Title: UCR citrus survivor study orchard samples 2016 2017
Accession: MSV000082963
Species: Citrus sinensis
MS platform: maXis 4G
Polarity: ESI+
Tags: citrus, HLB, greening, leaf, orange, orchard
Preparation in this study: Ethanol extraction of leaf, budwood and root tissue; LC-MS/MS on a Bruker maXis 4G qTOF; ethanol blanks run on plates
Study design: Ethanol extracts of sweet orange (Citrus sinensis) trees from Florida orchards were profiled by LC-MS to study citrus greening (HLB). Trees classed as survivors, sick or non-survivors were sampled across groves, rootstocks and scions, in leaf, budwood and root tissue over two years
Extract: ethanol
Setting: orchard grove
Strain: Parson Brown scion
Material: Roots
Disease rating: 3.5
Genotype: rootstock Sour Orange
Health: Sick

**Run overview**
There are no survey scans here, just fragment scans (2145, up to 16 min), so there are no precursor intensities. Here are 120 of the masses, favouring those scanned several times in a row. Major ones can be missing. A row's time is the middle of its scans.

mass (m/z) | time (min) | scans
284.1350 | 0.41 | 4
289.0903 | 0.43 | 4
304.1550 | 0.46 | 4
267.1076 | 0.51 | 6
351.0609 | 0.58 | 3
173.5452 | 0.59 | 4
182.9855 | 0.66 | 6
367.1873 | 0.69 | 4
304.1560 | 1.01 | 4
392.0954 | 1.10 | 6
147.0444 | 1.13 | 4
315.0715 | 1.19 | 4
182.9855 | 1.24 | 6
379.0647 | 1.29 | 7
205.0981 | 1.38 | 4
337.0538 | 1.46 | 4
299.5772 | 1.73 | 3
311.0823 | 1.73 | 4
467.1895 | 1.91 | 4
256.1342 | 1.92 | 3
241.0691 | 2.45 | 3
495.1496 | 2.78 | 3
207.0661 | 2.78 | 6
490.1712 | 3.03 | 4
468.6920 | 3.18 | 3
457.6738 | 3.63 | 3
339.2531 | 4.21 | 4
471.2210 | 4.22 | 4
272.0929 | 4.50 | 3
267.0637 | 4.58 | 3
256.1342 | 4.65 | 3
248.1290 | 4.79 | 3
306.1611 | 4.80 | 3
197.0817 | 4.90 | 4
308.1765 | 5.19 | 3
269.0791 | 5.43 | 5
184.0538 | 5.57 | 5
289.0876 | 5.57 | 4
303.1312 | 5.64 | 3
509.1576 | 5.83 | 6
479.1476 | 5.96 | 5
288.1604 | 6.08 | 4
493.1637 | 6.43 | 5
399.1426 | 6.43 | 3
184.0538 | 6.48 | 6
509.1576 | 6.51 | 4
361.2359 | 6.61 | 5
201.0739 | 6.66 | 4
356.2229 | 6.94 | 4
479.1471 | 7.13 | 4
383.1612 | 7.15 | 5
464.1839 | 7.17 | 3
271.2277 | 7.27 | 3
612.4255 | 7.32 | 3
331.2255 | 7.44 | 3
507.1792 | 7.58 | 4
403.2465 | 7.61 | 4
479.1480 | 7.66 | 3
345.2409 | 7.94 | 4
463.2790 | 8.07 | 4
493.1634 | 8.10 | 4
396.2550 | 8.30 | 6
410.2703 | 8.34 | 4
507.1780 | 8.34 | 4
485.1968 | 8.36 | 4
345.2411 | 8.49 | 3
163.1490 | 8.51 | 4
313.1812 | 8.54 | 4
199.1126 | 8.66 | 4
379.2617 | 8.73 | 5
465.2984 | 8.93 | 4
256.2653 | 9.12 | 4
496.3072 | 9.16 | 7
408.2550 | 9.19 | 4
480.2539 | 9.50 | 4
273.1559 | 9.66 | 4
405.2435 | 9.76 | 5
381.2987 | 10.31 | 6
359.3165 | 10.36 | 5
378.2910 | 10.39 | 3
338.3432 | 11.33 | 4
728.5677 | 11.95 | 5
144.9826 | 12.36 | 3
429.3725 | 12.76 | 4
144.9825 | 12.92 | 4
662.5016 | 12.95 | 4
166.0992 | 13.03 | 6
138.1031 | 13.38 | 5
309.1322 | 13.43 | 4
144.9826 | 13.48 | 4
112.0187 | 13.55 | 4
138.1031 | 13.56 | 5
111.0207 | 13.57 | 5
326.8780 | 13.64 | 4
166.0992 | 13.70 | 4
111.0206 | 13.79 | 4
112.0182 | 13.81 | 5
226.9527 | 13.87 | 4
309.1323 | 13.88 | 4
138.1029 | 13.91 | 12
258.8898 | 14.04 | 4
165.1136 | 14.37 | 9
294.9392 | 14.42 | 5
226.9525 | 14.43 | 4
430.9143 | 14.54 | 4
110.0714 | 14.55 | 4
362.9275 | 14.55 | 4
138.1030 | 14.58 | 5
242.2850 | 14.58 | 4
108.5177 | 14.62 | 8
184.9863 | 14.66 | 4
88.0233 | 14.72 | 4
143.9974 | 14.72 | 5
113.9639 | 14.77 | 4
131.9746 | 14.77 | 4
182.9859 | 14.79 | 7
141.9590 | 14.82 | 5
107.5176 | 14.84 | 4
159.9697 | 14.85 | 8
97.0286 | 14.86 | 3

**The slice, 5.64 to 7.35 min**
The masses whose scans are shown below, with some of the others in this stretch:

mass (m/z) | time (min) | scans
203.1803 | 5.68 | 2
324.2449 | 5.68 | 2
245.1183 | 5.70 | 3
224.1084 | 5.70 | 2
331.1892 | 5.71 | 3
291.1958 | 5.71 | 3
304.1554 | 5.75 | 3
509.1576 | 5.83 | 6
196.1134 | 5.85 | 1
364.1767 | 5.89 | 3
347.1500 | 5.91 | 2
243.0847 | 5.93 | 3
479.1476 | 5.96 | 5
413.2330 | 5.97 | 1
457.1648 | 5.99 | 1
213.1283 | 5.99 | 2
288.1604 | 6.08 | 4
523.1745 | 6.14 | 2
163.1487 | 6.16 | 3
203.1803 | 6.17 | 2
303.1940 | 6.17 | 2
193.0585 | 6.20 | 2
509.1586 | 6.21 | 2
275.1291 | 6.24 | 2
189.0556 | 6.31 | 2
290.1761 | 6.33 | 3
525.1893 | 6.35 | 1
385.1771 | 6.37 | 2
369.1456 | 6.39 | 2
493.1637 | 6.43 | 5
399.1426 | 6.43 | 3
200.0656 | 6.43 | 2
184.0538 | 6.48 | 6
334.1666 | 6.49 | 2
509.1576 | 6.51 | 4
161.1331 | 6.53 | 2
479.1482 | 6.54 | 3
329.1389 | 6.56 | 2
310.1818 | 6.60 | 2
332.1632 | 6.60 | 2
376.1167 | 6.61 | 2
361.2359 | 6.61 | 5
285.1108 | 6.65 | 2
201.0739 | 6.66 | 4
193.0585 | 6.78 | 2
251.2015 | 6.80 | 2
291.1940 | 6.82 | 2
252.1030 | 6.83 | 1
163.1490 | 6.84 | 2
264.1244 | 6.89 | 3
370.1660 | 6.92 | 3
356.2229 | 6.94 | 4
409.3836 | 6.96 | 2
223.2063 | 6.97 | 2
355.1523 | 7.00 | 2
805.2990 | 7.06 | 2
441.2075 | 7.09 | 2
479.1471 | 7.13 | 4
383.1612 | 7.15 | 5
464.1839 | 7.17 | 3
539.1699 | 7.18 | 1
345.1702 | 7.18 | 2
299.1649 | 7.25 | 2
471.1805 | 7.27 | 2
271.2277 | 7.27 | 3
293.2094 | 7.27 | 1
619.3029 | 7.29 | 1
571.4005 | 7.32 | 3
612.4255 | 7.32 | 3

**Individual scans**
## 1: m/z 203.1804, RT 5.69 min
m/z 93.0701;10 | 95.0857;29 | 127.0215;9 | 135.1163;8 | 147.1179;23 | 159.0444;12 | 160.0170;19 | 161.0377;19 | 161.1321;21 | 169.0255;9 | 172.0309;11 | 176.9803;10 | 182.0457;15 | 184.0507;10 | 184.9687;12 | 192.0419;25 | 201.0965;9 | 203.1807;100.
Best ion formula, uncertain: C15H23+.

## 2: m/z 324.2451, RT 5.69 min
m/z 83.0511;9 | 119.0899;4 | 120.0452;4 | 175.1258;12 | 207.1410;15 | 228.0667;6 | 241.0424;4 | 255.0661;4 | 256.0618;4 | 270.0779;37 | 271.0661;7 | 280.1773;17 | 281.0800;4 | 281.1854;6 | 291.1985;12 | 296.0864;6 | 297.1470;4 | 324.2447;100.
Best ion formula, uncertain: C21H30N3+. This scan alone may not settle the call.

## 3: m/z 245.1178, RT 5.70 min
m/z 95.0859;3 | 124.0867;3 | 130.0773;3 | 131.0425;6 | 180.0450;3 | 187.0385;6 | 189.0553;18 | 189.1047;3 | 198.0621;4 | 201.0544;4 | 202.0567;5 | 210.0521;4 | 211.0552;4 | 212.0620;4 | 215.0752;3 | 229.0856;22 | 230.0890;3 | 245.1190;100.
Best ion formula, uncertain: C15H17O3+. Estimated probability 0.87.
Peak assignments: 95.0859 C7H11+; 187.0385 C11H7O3+ (loss of C4H10); 189.0553 C11H9O3+ (loss of C4H8); 201.0544 C12H9O3+ (loss of C3H8); 229.0856 C14H13O3+ (loss of CH4); 245.1190 C15H17O3+ precursor

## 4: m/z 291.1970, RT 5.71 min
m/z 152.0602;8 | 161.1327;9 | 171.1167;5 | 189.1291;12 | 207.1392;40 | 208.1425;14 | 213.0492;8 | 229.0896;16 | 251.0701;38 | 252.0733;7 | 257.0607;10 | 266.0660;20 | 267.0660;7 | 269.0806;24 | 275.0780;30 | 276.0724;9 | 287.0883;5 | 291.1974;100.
Best ion formula, uncertain: C18H27O3+. This scan alone may not settle the call.

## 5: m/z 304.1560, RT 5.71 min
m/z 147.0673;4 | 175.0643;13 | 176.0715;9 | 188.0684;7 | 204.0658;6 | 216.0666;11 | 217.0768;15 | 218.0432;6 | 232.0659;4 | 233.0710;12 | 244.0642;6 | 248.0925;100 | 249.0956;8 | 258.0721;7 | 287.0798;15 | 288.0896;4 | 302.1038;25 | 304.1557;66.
Best ion formula, uncertain: C17H22NO4+. This scan alone may not settle the call. Estimated probability 0.69.
Peak assignments: 176.0715 C10H10NO2+; 204.0658 C11H10NO3+; 216.0666 C12H10NO3+ (loss of C5H12O); 248.0925 C13H14NO4+ (loss of C4H8); 304.1557 C17H22NO4+ precursor

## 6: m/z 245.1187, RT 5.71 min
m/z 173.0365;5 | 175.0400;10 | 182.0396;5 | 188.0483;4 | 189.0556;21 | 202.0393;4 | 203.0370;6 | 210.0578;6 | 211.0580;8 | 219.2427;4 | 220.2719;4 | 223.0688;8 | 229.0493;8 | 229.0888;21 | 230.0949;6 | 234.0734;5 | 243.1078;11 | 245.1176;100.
The ion is C15H17O3+. This scan alone may not settle the call.

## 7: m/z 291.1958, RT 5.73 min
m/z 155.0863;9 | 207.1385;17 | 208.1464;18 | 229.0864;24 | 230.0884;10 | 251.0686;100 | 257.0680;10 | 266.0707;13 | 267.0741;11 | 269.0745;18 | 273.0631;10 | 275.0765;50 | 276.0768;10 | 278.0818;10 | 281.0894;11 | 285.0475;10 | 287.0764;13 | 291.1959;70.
Best ion formula, uncertain: C18H27O3+. This scan alone may not settle the call. Some main peaks are unassigned, so the spectrum may be mixed.

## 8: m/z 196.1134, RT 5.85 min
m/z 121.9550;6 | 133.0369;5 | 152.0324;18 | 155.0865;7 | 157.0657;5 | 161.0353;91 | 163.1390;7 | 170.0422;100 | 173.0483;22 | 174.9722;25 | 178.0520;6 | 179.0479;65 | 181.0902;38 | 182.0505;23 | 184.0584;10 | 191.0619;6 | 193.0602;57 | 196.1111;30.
Best ion formula, uncertain: C14H14N+. Some main peaks are unassigned, so the spectrum may be mixed.

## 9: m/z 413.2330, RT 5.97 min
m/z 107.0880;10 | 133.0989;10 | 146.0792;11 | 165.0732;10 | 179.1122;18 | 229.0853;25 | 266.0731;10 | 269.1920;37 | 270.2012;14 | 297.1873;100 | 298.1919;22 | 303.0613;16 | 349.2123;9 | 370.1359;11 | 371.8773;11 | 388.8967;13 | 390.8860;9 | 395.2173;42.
Best ion formula, uncertain: C25H33O5+.

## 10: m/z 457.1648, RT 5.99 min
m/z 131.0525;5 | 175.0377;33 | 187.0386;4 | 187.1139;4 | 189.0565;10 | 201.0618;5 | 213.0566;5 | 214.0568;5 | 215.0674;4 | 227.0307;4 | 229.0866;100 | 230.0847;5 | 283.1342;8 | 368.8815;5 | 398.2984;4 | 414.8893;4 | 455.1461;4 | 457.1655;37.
Best ion formula, uncertain: C28H25O6+. This ion alone may not settle the call. Estimated probability 0.54.
Peak assignments: 187.0386 C11H7O3+; 187.1139 C13H15O+; 189.0565 C11H9O3+; 213.0566 C13H9O3+; 229.0866 C14H13O3+; 283.1342 C18H19O3+; 457.1655 C28H25O6+ precursor

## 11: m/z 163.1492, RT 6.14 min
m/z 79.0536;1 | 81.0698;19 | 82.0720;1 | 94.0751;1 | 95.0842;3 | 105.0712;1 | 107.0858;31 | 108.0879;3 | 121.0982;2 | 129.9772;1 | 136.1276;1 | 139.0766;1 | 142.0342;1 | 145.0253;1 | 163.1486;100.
The ion is C12H19+. This scan alone may not settle the call. Estimated probability 0.92.
Peak assignments: 79.0536 C6H7+ (loss of C6H12); 81.0698 C6H9+ (loss of C6H10); 107.0858 C8H11+ (loss of C4H8); 163.1486 C12H19+ precursor
Chance of each structure for C12H20O [M+H-H2O]+: 2-ethenyl-1,3,3-trimethylbicyclo[2.2.1]heptan-2-ol, C=CC1(O)C2(C)CCC(C2)C1(C)C 7%; 3,5-dimethyladamantan-1-ol, CC12CC3CC(C)(C1)CC(O)(C3)C2 3%; 1-cyclohex-2-en-1-ylcyclohexan-1-ol, OC1(C2C=CCCC2)CCCCC1 3%; none of these 87%

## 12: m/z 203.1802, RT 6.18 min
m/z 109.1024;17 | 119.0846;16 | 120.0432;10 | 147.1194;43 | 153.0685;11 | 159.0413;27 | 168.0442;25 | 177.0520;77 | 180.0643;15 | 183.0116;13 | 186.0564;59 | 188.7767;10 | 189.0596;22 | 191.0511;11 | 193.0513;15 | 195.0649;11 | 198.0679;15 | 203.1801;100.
The ion is C15H23+. This scan alone may not settle the call. Some main peaks are unassigned, so the spectrum may be mixed.

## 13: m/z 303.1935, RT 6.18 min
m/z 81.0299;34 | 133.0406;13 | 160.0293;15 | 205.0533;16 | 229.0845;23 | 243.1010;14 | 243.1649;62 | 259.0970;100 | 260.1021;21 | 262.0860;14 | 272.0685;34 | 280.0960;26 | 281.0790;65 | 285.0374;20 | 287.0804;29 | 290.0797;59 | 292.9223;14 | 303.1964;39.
Best ion formula, uncertain: C17H28NaO3+. This scan alone may not settle the call. Some main peaks are unassigned, so the spectrum may be mixed.

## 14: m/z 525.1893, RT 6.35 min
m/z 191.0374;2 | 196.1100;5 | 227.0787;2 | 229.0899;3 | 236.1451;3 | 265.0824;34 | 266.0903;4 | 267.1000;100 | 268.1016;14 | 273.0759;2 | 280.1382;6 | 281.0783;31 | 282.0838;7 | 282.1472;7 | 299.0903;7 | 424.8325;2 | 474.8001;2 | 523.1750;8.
Best ion formula, uncertain: C30H30NaO7+. Estimated probability 0.68.
Peak assignments: 265.0824 C15H14NaO3+; 281.0783 C15H14NaO4+

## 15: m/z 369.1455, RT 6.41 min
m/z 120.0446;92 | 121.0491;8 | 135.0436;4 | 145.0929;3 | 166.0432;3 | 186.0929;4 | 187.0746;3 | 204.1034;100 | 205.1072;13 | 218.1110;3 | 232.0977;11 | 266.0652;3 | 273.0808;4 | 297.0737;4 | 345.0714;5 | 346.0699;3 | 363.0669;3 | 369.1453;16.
Ion C20H21N2O5+, likely [M+H]+ of C20H20N2O5; structure open. Estimated probability 0.75.
Peak assignments: 120.0446 C7H6NO+; 135.0436 C8H7O2+; 186.0929 C12H12NO+; 204.1034 C12H14NO2+; 232.0977 C13H14NO3+; 369.1453 C20H21N2O5+ precursor

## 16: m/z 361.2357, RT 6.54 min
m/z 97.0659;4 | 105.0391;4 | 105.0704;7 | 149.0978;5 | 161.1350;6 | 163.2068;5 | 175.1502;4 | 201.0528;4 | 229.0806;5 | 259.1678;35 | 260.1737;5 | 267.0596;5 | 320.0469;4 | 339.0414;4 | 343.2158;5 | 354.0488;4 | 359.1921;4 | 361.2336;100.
Best ion formula, uncertain: C20H34NaO4+. This scan alone may not settle the call.

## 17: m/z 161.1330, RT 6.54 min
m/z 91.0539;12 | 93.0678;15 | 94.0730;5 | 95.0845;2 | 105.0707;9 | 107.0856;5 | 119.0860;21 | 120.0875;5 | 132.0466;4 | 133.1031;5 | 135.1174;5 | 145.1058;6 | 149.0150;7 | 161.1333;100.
Best ion formula, uncertain: C12H17+. Estimated probability 0.82.
Peak assignments: 91.0539 C7H7+ (loss of C5H10); 95.0845 C7H11+ (loss of C5H6); 105.0707 C8H9+ (loss of C4H8); 107.0856 C8H11+ (loss of C4H6); 119.0860 C9H11+ (loss of C3H6); 135.1174 C10H15+ (loss of C2H2); 161.1333 C12H17+ precursor

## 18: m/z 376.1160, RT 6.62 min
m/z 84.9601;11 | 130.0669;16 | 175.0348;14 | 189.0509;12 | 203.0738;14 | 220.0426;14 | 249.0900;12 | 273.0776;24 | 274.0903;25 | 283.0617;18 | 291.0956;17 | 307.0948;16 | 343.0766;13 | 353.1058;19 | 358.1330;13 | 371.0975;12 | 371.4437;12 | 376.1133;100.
The ion is C20H19NNaO5+. This ion alone may not settle the call.

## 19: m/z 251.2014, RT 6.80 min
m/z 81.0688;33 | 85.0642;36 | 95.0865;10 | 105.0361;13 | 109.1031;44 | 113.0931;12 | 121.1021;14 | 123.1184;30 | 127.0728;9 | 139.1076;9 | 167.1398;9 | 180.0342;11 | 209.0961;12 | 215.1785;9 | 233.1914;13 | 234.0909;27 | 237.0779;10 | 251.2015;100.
Best ion formula, uncertain: C16H27O2+.

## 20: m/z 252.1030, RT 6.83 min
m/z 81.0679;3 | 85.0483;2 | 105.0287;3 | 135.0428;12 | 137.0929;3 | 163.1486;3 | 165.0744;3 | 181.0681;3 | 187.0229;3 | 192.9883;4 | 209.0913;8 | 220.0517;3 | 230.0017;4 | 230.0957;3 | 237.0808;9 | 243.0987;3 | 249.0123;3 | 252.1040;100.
No confident formula. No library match.

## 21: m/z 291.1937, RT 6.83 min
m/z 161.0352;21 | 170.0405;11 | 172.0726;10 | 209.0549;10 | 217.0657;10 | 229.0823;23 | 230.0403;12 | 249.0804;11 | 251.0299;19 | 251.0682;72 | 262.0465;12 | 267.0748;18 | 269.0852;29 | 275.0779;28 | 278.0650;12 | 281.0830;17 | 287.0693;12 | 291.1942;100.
Best ion formula, uncertain: C16H28NaO3+. This ion alone may not settle the call. Some main peaks are unassigned, so the spectrum may be mixed.

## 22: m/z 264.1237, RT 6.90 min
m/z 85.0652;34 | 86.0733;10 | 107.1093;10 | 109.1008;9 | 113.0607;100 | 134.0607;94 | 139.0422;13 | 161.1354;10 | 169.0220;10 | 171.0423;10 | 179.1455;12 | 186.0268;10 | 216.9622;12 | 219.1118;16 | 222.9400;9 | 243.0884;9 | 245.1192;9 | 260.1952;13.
Ion C14H18NO4+, likely [M+H]+ of C14H17NO4; structure open. Estimated probability 0.83.
Peak assignments: 85.0652 C5H9O+; 109.1008 C8H13+; 113.0607 C6H9O2+; 134.0607 C8H8NO+

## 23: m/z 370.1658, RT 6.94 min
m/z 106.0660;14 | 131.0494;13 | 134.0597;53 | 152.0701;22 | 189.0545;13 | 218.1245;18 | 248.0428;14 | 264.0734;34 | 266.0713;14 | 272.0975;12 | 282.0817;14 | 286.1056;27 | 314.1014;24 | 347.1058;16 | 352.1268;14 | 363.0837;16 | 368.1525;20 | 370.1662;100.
Best ion formula, uncertain: C21H24NO5+.

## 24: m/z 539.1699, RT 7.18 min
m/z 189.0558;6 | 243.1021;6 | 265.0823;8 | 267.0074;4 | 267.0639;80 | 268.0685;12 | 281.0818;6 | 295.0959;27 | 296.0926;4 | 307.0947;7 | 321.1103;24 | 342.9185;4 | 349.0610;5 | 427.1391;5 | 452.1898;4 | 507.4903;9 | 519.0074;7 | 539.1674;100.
Ion C30H28NaO8+, likely [M+Na]+ of C30H28O8; structure open. Estimated probability 0.89.
Peak assignments: 189.0558 C11H9O3+; 243.1021 C15H15O3+; 265.0823 C15H14NaO3+; 281.0818 C17H13O4+; 539.1674 C30H28NaO8+ precursor

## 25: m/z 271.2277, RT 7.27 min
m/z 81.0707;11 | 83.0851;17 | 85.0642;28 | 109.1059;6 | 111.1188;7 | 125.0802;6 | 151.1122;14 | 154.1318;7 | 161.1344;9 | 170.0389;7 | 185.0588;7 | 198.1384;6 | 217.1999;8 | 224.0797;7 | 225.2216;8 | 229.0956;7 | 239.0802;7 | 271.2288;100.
Best ion formula, uncertain: C16H31O3+.

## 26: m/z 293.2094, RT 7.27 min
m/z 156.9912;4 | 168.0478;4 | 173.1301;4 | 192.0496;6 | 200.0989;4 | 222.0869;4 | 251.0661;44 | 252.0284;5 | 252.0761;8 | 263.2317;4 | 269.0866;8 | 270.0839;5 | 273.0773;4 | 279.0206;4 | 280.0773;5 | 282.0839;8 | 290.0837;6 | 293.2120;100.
Best ion formula, uncertain: C18H29O3+. This scan alone may not settle the call.

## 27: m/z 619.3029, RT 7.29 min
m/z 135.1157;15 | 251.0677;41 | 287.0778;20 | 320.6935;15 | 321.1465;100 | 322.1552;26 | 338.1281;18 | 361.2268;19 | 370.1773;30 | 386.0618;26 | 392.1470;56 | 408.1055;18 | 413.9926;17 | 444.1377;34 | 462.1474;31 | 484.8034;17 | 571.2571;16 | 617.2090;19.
The ion is C38H44NaO6+. This ion alone may not settle the call. Some main peaks are unassigned, so the spectrum may be mixed.

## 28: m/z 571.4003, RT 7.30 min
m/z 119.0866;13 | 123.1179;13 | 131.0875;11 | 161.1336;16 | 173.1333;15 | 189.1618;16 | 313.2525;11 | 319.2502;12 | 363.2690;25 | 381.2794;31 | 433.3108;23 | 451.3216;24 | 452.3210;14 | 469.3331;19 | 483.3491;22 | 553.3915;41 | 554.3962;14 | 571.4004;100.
Best ion formula, uncertain: C35H55O6+. Estimated probability 0.84.
Peak assignments: 119.0866 C9H11+; 123.1179 C9H15+; 161.1336 C12H17+; 173.1333 C13H17+; 313.2525 C22H33O+; 319.2502 C17H35O5+; 363.2690 C26H35O+; 381.2794 C26H37O2+; 451.3216 C30H43O3+; 469.3331 C30H45O4+; 483.3491 C31H47O4+ (loss of C4H8O2); 553.3915 C35H53O5+ (loss of H2O); 571.4004 C35H55O6+ precursor

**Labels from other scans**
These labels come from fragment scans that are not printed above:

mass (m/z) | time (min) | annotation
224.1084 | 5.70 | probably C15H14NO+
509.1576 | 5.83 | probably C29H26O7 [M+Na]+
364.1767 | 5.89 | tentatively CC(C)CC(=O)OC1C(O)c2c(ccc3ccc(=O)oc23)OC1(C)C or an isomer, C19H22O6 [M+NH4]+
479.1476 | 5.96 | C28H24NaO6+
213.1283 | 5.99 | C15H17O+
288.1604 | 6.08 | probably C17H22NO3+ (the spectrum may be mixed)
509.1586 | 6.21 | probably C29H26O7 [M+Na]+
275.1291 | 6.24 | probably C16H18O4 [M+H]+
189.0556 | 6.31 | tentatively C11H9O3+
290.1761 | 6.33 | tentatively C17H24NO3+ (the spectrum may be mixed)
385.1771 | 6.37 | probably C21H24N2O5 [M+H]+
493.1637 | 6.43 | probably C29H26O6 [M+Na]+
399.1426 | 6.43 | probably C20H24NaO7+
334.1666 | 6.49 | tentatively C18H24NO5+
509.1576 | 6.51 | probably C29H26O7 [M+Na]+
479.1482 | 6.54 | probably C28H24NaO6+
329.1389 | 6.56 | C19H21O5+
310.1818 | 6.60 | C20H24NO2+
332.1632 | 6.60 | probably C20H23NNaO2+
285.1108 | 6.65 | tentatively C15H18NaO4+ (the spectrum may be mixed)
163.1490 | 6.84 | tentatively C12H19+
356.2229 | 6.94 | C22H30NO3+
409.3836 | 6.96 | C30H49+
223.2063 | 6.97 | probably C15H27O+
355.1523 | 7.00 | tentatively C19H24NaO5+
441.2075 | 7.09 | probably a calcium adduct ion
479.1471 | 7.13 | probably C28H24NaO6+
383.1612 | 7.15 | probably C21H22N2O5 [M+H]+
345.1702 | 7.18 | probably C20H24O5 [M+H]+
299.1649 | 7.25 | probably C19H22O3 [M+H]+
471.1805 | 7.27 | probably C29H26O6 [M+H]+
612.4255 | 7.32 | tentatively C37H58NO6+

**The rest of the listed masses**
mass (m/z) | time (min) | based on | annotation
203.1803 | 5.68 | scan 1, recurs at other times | tentatively C15H23+ (perhaps background, or a peak's tail)
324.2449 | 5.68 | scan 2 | tentatively C21H30N3+
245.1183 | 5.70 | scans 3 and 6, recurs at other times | tentatively C15H17O3+ (perhaps background, or a peak's tail)
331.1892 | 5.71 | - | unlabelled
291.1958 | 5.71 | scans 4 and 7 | tentatively C18H27O3+
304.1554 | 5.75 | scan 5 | tentatively C17H22NO4+
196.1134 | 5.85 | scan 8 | tentatively C14H14N+ (the spectrum may be mixed)
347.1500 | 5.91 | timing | probably [M+H]+ of the molecule that gives 364.1767 (C19H22O6)
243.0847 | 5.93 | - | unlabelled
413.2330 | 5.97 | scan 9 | tentatively C25H33O5+
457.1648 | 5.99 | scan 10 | tentatively C28H25O6+
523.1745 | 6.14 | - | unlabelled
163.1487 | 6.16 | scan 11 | probably C12H19+
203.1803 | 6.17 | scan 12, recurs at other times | probably C15H23+ (the spectrum may be mixed) (perhaps background, or a peak's tail)
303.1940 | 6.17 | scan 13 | tentatively C17H28NaO3+ (the spectrum may be mixed)
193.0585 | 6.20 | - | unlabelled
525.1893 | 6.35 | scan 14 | tentatively C30H30NaO7+
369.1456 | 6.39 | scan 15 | probably C20H20N2O5 [M+H]+
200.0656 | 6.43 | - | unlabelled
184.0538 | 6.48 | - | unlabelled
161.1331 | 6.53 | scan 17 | tentatively C12H17+
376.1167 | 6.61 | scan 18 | probably C20H19NNaO5+
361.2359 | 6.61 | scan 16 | tentatively C20H34NaO4+
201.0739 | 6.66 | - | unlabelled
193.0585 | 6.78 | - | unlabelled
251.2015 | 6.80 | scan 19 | tentatively C16H27O2+
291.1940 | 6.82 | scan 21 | tentatively C16H28NaO3+ (the spectrum may be mixed)
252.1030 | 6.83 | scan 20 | unlabelled
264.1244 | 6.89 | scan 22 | probably C14H17NO4 [M+H]+
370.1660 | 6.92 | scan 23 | tentatively C21H24NO5+
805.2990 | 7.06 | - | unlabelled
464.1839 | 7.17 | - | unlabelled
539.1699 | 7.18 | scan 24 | probably C30H28O8 [M+Na]+
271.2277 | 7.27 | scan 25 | tentatively C16H31O3+
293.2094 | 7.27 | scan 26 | tentatively C18H29O3+
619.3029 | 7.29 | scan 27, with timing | probably [2M+Na]+ of the molecule that gives 299.1649 (C19H22O3)
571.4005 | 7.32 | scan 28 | tentatively C35H55O6+

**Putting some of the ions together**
- At 5.89 min, 2 masses probably come from one molecule, tentatively CC(C)CC(=O)OC1C(O)c2c(ccc3ccc(=O)oc23)OC1(C)C or an isomer (C19H22O6): 364.1767 [M+NH4]+ and 347.1500 [M+H]+.
- At 7.25 min, 2 masses probably come from one molecule, C19H22O3: 299.1649 [M+H]+ and 619.3029 [2M+Na]+.